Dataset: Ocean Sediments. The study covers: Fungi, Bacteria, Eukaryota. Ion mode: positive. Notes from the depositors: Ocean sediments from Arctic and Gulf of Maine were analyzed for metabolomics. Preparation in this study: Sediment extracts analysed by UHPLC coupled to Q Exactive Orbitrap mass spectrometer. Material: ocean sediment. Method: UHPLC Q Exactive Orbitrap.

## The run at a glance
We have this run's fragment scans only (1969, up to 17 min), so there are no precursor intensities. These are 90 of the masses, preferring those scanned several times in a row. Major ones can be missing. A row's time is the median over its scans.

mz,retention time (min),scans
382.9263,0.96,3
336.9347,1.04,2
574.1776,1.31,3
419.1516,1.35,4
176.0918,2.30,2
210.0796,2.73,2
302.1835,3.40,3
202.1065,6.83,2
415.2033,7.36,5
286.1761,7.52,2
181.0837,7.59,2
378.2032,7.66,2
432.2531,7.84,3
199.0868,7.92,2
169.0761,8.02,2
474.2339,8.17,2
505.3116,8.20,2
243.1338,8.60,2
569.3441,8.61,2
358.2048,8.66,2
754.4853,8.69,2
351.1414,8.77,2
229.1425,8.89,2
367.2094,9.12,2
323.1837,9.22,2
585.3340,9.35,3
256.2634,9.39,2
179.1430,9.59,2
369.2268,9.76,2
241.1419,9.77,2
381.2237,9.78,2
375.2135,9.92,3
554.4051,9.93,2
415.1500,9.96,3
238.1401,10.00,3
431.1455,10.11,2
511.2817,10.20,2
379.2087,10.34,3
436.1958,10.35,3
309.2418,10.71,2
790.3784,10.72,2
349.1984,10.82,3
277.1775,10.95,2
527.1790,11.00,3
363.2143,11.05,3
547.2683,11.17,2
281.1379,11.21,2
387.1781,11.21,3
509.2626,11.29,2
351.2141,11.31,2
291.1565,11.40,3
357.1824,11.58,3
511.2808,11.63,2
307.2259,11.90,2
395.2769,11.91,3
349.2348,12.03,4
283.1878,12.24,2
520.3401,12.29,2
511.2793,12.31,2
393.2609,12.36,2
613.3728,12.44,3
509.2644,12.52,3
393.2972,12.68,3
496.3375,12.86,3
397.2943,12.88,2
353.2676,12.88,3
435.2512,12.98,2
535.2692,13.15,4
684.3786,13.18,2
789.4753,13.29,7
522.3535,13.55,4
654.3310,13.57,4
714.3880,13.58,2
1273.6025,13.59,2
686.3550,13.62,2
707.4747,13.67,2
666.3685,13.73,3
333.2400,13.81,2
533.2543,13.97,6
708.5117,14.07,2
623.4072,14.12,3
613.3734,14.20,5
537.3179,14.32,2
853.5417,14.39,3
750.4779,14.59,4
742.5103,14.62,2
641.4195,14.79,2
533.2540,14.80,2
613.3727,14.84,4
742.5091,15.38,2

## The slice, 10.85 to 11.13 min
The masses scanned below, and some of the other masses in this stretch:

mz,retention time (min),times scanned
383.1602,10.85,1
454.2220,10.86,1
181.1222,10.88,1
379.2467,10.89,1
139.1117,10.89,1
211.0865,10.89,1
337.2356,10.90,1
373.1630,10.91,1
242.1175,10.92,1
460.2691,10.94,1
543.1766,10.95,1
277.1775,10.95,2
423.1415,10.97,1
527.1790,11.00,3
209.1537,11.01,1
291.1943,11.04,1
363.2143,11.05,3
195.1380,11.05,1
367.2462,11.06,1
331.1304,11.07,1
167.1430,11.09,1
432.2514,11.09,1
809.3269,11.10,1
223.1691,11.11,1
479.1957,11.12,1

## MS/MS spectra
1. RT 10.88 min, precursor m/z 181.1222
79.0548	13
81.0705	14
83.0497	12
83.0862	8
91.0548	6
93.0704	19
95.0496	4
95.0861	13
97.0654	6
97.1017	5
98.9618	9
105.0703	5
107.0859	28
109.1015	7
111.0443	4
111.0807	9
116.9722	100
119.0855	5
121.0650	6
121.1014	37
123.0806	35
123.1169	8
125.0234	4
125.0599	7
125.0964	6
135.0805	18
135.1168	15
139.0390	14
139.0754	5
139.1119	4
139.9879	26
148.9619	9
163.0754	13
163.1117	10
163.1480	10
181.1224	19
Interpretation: Ion C11H17O2+, likely [M+H]+ of C11H16O2; structure open.
Possible structures for C11H16O2 [M+H]+ (probability): Dihydroactinidiolide, CC1(C)CCCC2(C)OC(=O)C=C12 (11%); other (89%)
Annotated peaks: 79.0548 = C6H7+; 81.0705 = C6H9+; 83.0497 = C5H7O+ (loss of C6H10O); 83.0862 = C6H11+ (loss of C5H6O2); 91.0548 = C7H7+ (loss of C4H10O2); 93.0704 = C7H9+ (loss of C4H8O2); 95.0496 = C6H7O+ (loss of C5H10O); 95.0861 = C7H11+ (loss of C4H6O2); 97.0654 = C6H9O+ (loss of C5H8O); 97.1017 = C7H13+ (loss of C4H4O2); 105.0703 = C8H9+ (loss of C3H8O2); 107.0859 = C8H11+ (loss of C3H6O2); 109.1015 = C8H13+ (loss of C3H4O2); 111.0443 = C6H7O2+ (loss of C5H10); 111.0807 = C7H11O+ (loss of C4H6O); 119.0855 = C9H11+ (loss of C2H6O2); 121.0650 = C8H9O+ (loss of C3H8O); 121.1014 = C9H13+ (loss of C2H4O2); 123.0806 = C8H11O+ (loss of C3H6O); 123.1169 = C9H15+ (loss of C2H2O2); 125.0599 = C7H9O2+ (loss of C4H8); 125.0964 = C8H13O+ (loss of C3H4O); 135.0805 = C9H11O+ (loss of C2H6O); 135.1168 = C10H15+ (loss of CH2O2); 139.0754 = C8H11O2+ (loss of C3H6); 139.1119 = C9H15O+ (loss of C2H2O); 163.1117 = C11H15O+ (loss of H2O); 181.1224 = C11H17O2+ (precursor)

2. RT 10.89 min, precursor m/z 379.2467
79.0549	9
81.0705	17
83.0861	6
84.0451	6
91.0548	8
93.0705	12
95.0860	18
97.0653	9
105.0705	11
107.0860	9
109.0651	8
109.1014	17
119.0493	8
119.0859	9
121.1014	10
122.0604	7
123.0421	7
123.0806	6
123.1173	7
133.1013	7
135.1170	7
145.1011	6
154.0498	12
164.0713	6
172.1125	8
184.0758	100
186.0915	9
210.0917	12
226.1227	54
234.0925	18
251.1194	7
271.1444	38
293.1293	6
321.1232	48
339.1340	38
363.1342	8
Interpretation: Low-mass fragments fit 172.1125 C12H14N+, 154.0498 C7H8NO3+, 145.1011 C11H13+, 135.1170 C10H15+, 133.1013 C10H13+, 123.1173 C9H15+, 123.0806 C8H11O+, 122.0604 C7H8NO+, 121.1014 C9H13+, 119.0859 C9H11+, 109.1014 C8H13+, 109.0651 C7H9O+, 107.0860 C8H11+, 105.0705 C8H9+, 97.0653 C6H9O+, 95.0860 C7H11+, 93.0705 C7H9+, 91.0548 C7H7+, 83.0861 C6H11+, 81.0705 C6H9+, 79.0549 C6H7+.

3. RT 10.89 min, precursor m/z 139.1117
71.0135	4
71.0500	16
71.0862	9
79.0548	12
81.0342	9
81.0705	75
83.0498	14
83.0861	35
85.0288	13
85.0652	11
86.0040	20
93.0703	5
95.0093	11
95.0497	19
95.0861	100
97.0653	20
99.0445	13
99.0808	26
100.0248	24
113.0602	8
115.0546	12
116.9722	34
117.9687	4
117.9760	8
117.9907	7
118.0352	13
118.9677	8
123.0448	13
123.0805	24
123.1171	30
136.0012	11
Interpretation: Ion formula C9H15O+; adduct and structure open.
Annotated peaks: 71.0500 = C4H7O+ (loss of C5H8); 71.0862 = C5H11+ (loss of C4H4O); 79.0548 = C6H7+ (loss of C3H8O); 81.0342 = C5H5O+ (loss of C4H10); 81.0705 = C6H9+ (loss of C3H6O); 83.0498 = C5H7O+ (loss of C4H8); 83.0861 = C6H11+ (loss of C3H4O); 85.0652 = C5H9O+ (loss of C4H6); 93.0703 = C7H9+ (loss of C2H6O); 95.0497 = C6H7O+ (loss of C3H8); 95.0861 = C7H11+ (loss of C2H4O); 97.0653 = C6H9O+ (loss of C3H6); 99.0808 = C6H11O+ (loss of C3H4); 123.0805 = C8H11O+ (loss of CH4)

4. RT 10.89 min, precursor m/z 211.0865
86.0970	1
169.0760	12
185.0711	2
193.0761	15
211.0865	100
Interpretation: Likely 1-acetyl beta carboline, CC(=O)c1nccc2c1[nH]c1ccccc12 (C13H10N2O, [M+H]+).
Possible structures for C13H10N2O [M+H]+ (probability): 1-acetyl beta carboline, CC(=O)c1nccc2c1[nH]c1ccccc12 (74%); 1-(9H-pyrido[3,4-b]indol-4-yl)ethanone, CC(=O)c1cncc2[nH]c3ccccc3c12 (5%); other (21%)
Annotated peaks: 169.0760 = C11H9N2+ (loss of C2H2O); 185.0711 = C11H9N2O+ (loss of C2H2); 193.0761 = C13H9N2+ (loss of H2O); 211.0865 = C13H11N2O+ (precursor)

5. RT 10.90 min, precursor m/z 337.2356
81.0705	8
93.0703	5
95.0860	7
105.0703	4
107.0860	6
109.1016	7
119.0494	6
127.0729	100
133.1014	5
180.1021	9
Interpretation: Low-mass fragments fit 109.1016 C8H13+, 107.0860 C8H11+, 95.0860 C7H11+, 81.0705 C6H9+.

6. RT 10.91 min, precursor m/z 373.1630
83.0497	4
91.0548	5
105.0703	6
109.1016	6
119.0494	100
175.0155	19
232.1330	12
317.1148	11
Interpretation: Ion C21H25O6+, likely [M+H]+ of C21H24O6; structure open.
Possible structures for C21H24O6 [M+H]+ (probability): Cc1ccc(C(=O)OCC(CO)(CO)COC(=O)c2ccc(C)cc2)cc1 (in silico) (14%); other (86%)
Annotated peaks: 83.0497 = C5H7O+; 91.0548 = C7H7+; 105.0703 = C8H9+; 109.1016 = C8H13+; 119.0494 = C8H7O+

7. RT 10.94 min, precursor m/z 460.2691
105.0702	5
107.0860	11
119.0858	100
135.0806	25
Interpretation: Tentative formulas, best first: C26H38NO6+, score 0.89. Under C26H38NO6+: assigned product ions: 135.0806 C9H11O+, 119.0858 C9H11+, 107.0860 C8H11+, 105.0702 C8H9+. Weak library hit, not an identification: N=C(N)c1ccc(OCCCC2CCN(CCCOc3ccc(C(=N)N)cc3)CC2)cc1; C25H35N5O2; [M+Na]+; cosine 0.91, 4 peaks.

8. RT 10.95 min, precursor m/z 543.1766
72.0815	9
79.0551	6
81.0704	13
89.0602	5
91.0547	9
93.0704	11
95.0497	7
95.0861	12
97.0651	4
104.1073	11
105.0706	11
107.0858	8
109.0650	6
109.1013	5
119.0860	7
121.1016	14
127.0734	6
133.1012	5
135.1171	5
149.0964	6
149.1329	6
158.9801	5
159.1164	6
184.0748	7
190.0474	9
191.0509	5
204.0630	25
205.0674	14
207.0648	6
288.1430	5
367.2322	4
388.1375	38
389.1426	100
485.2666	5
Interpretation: Low-mass fragments fit 149.1329 C11H17+, 149.0964 C10H13O+, 135.1171 C10H15+, 133.1012 C10H13+, 121.1016 C9H13+, 119.0860 C9H11+, 109.1013 C8H13+, 109.0650 C7H9O+, 107.0858 C8H11+, 105.0706 C8H9+, 104.1073 C5H14NO+, 95.0861 C7H11+, 95.0497 C6H7O+, 93.0704 C7H9+, 91.0547 C7H7+, 89.0602 C4H9O2+, 81.0704 C6H9+.

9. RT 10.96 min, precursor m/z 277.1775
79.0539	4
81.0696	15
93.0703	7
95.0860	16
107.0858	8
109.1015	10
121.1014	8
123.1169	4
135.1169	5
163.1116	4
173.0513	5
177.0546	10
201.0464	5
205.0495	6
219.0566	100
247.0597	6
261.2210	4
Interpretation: Ion formula probably C15H26NaO3+. A better scan would help confirm this. Some main peaks are unassigned, so the spectrum may be mixed.

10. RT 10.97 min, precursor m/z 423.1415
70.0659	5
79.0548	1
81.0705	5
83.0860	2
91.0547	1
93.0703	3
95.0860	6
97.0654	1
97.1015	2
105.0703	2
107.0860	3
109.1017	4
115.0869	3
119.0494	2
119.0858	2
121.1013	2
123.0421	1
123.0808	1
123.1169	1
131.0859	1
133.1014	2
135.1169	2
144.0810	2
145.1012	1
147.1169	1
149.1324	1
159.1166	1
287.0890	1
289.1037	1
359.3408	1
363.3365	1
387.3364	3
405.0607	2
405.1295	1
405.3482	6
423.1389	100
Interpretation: Low-mass fragments fit 149.1324 C11H17+, 147.1169 C11H15+, 145.1012 C11H13+, 144.0810 C10H10N+, 135.1169 C10H15+, 133.1014 C10H13+, 131.0859 C10H11+, 123.1169 C9H15+, 123.0808 C8H11O+, 121.1013 C9H13+, 119.0858 C9H11+, 115.0869 C5H11N2O+, 109.1017 C8H13+, 107.0860 C8H11+, 105.0703 C8H9+, 97.1015 C7H13+, 97.0654 C6H9O+, 95.0860 C7H11+, 93.0703 C7H9+, 91.0547 C7H7+, 83.0860 C6H11+, 81.0705 C6H9+, 79.0548 C6H7+.

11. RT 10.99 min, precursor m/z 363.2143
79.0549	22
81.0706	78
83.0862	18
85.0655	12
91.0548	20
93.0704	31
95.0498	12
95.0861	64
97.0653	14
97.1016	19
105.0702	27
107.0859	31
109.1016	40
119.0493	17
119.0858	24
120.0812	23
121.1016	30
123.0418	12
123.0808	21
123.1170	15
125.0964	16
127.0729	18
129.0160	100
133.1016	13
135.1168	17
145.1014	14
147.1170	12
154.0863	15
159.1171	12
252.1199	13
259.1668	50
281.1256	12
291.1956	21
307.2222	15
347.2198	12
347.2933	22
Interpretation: Low-mass fragments fit 159.1171 C12H15+, 154.0863 C8H12NO2+, 147.1170 C11H15+, 145.1014 C11H13+, 135.1168 C10H15+, 133.1016 C10H13+, 125.0964 C8H13O+, 123.1170 C9H15+, 123.0808 C8H11O+, 121.1016 C9H13+, 120.0812 C8H10N+, 119.0858 C9H11+, 109.1016 C8H13+, 107.0859 C8H11+, 105.0702 C8H9+, 97.1016 C7H13+, 97.0653 C6H9O+, 95.0861 C7H11+, 95.0498 C6H7O+, 93.0704 C7H9+, 91.0548 C7H7+, 85.0655 C5H9O+, 83.0862 C6H11+, 81.0706 C6H9+, 79.0549 C6H7+. Tentative formulas, best first: C19H32NaO5+, score 0.13.

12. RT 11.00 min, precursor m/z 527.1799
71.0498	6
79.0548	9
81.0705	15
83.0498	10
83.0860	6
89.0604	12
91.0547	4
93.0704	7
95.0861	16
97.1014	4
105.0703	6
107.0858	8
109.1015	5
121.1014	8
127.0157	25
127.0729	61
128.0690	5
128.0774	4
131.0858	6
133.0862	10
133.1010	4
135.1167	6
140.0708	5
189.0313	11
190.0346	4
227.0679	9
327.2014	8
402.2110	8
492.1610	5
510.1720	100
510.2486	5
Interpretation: Low-mass fragments fit 140.0708 C7H10NO2+, 135.1167 C10H15+, 133.0862 C6H13O3+, 131.0858 C10H11+, 121.1014 C9H13+, 109.1015 C8H13+, 107.0858 C8H11+, 105.0703 C8H9+, 95.0861 C7H11+, 93.0704 C7H9+, 89.0604 C4H9O2+, 83.0860 C6H11+, 83.0498 C5H7O+, 81.0705 C6H9+, 79.0548 C6H7+, 71.0498 C4H7O+.

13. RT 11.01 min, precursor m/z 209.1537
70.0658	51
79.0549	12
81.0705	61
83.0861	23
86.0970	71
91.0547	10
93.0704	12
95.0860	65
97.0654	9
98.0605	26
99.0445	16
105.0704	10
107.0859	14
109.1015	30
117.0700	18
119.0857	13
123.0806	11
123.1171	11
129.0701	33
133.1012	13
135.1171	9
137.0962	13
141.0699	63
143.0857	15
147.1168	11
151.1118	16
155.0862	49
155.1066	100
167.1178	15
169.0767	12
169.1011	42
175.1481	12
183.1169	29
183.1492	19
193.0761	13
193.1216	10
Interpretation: Low-mass fragments fit 167.1178 C9H15N2O+, 155.1066 C9H15O2+, 151.1118 C10H15O+, 147.1168 C11H15+, 137.0962 C9H13O+, 135.1171 C10H15+, 133.1012 C10H13+, 123.1171 C9H15+, 123.0806 C8H11O+, 119.0857 C9H11+, 109.1015 C8H13+, 107.0859 C8H11+, 105.0704 C8H9+, 99.0445 C5H7O2+, 97.0654 C6H9O+, 95.0860 C7H11+, 93.0704 C7H9+, 91.0547 C7H7+, 86.0970 C5H12N+, 83.0861 C6H11+, 81.0705 C6H9+, 79.0549 C6H7+.

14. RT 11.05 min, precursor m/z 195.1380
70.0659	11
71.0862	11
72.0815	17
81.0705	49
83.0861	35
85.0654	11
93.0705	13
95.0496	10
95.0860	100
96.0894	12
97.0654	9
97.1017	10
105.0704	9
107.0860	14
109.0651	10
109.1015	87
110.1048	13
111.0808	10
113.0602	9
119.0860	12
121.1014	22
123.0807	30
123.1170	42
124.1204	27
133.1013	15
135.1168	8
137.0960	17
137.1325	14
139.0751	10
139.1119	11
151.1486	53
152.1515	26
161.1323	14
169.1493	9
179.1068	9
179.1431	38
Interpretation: Precursor loses CO2 to 151.1486. Low-mass fragments fit 151.1486 C11H19+, 139.1119 C9H15O+, 137.1325 C10H17+, 137.0960 C9H13O+, 135.1168 C10H15+, 133.1013 C10H13+, 123.1170 C9H15+, 123.0807 C8H11O+, 121.1014 C9H13+, 119.0860 C9H11+, 113.0602 C6H9O2+, 111.0808 C7H11O+, 109.1015 C8H13+, 109.0651 C7H9O+, 107.0860 C8H11+, 105.0704 C8H9+, 97.1017 C7H13+, 97.0654 C6H9O+, 95.0860 C7H11+, 95.0496 C6H7O+, 93.0705 C7H9+, 85.0654 C5H9O+, 83.0861 C6H11+, 81.0705 C6H9+.

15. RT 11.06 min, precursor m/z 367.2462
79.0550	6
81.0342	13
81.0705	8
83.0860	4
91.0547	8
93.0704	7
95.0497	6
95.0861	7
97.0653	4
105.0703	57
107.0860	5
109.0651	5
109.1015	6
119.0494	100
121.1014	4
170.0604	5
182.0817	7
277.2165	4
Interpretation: Low-mass fragments fit 109.1015 C8H13+, 109.0651 C7H9O+, 107.0860 C8H11+, 105.0703 C8H9+, 95.0861 C7H11+, 95.0497 C6H7O+, 93.0704 C7H9+, 91.0547 C7H7+, 81.0705 C6H9+.

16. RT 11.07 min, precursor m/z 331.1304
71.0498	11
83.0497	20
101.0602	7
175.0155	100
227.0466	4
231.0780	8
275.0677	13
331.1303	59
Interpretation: Precursor loses C4H8 to 275.0677. Tentative formulas, best first: C15H24O6P+, score 0.63; C20H20NaO3+, score 0.23. If right, neutral C15H23O6P, [M+H]+. Under C15H24O6P+: assigned ions: 275.0677 C11H16O6P+, 231.0780 C10H16O4P+, 227.0466 C10H12O4P+, 175.0155 C6H8O4P+, 101.0602 C5H9O2+, 83.0497 C5H7O+, 71.0498 C4H7O+.

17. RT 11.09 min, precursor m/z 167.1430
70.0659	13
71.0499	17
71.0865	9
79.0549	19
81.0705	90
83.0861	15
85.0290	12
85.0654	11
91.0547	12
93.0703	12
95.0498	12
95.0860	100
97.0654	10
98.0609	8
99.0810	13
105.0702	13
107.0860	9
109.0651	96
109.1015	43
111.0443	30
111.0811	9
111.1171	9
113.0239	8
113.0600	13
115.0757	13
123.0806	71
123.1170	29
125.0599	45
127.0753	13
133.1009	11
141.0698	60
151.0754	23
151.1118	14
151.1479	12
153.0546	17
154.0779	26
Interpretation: Precursor loses C5H8 to 99.0810. Low-mass fragments fit 151.1118 C10H15O+, 123.1170 C9H15+, 123.0806 C8H11O+, 111.1171 C8H15+, 111.0811 C7H11O+, 109.1015 C8H13+, 109.0651 C7H9O+, 107.0860 C8H11+, 99.0810 C6H11O+, 97.0654 C6H9O+, 95.0860 C7H11+, 95.0498 C6H7O+, 93.0703 C7H9+, 85.0654 C5H9O+, 83.0861 C6H11+, 81.0705 C6H9+.

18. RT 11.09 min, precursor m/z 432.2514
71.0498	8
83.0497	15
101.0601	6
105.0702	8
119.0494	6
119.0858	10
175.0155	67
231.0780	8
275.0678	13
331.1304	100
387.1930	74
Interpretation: Low-mass fragments fit 119.0858 C9H11+, 105.0702 C8H9+, 101.0601 C5H9O2+, 83.0497 C5H7O+. Tentative formulas, best first: C21H39NO6P+, score 0.20.

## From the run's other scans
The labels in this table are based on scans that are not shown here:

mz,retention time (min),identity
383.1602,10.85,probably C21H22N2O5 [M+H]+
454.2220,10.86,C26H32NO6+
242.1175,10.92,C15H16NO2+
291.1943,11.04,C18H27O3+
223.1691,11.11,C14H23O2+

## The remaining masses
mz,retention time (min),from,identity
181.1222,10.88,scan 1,probably C11H16O2 [M+H]+
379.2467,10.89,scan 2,no label
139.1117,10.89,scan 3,C9H15O+
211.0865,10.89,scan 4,"likely 1-acetyl beta carboline, C13H10N2O [M+H]+"
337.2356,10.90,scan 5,no label
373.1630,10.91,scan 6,probably C21H24O6 [M+H]+
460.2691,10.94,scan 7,no label
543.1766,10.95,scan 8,no label
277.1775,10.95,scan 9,tentatively C15H26NaO3+ (the spectrum may be mixed)
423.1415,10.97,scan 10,no label
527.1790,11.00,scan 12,no label
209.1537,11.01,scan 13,no label
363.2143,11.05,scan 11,no label
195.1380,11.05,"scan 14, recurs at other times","no label (perhaps background, or a peak's tail)"
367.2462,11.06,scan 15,no label
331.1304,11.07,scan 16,no label
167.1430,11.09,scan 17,no label
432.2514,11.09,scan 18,no label
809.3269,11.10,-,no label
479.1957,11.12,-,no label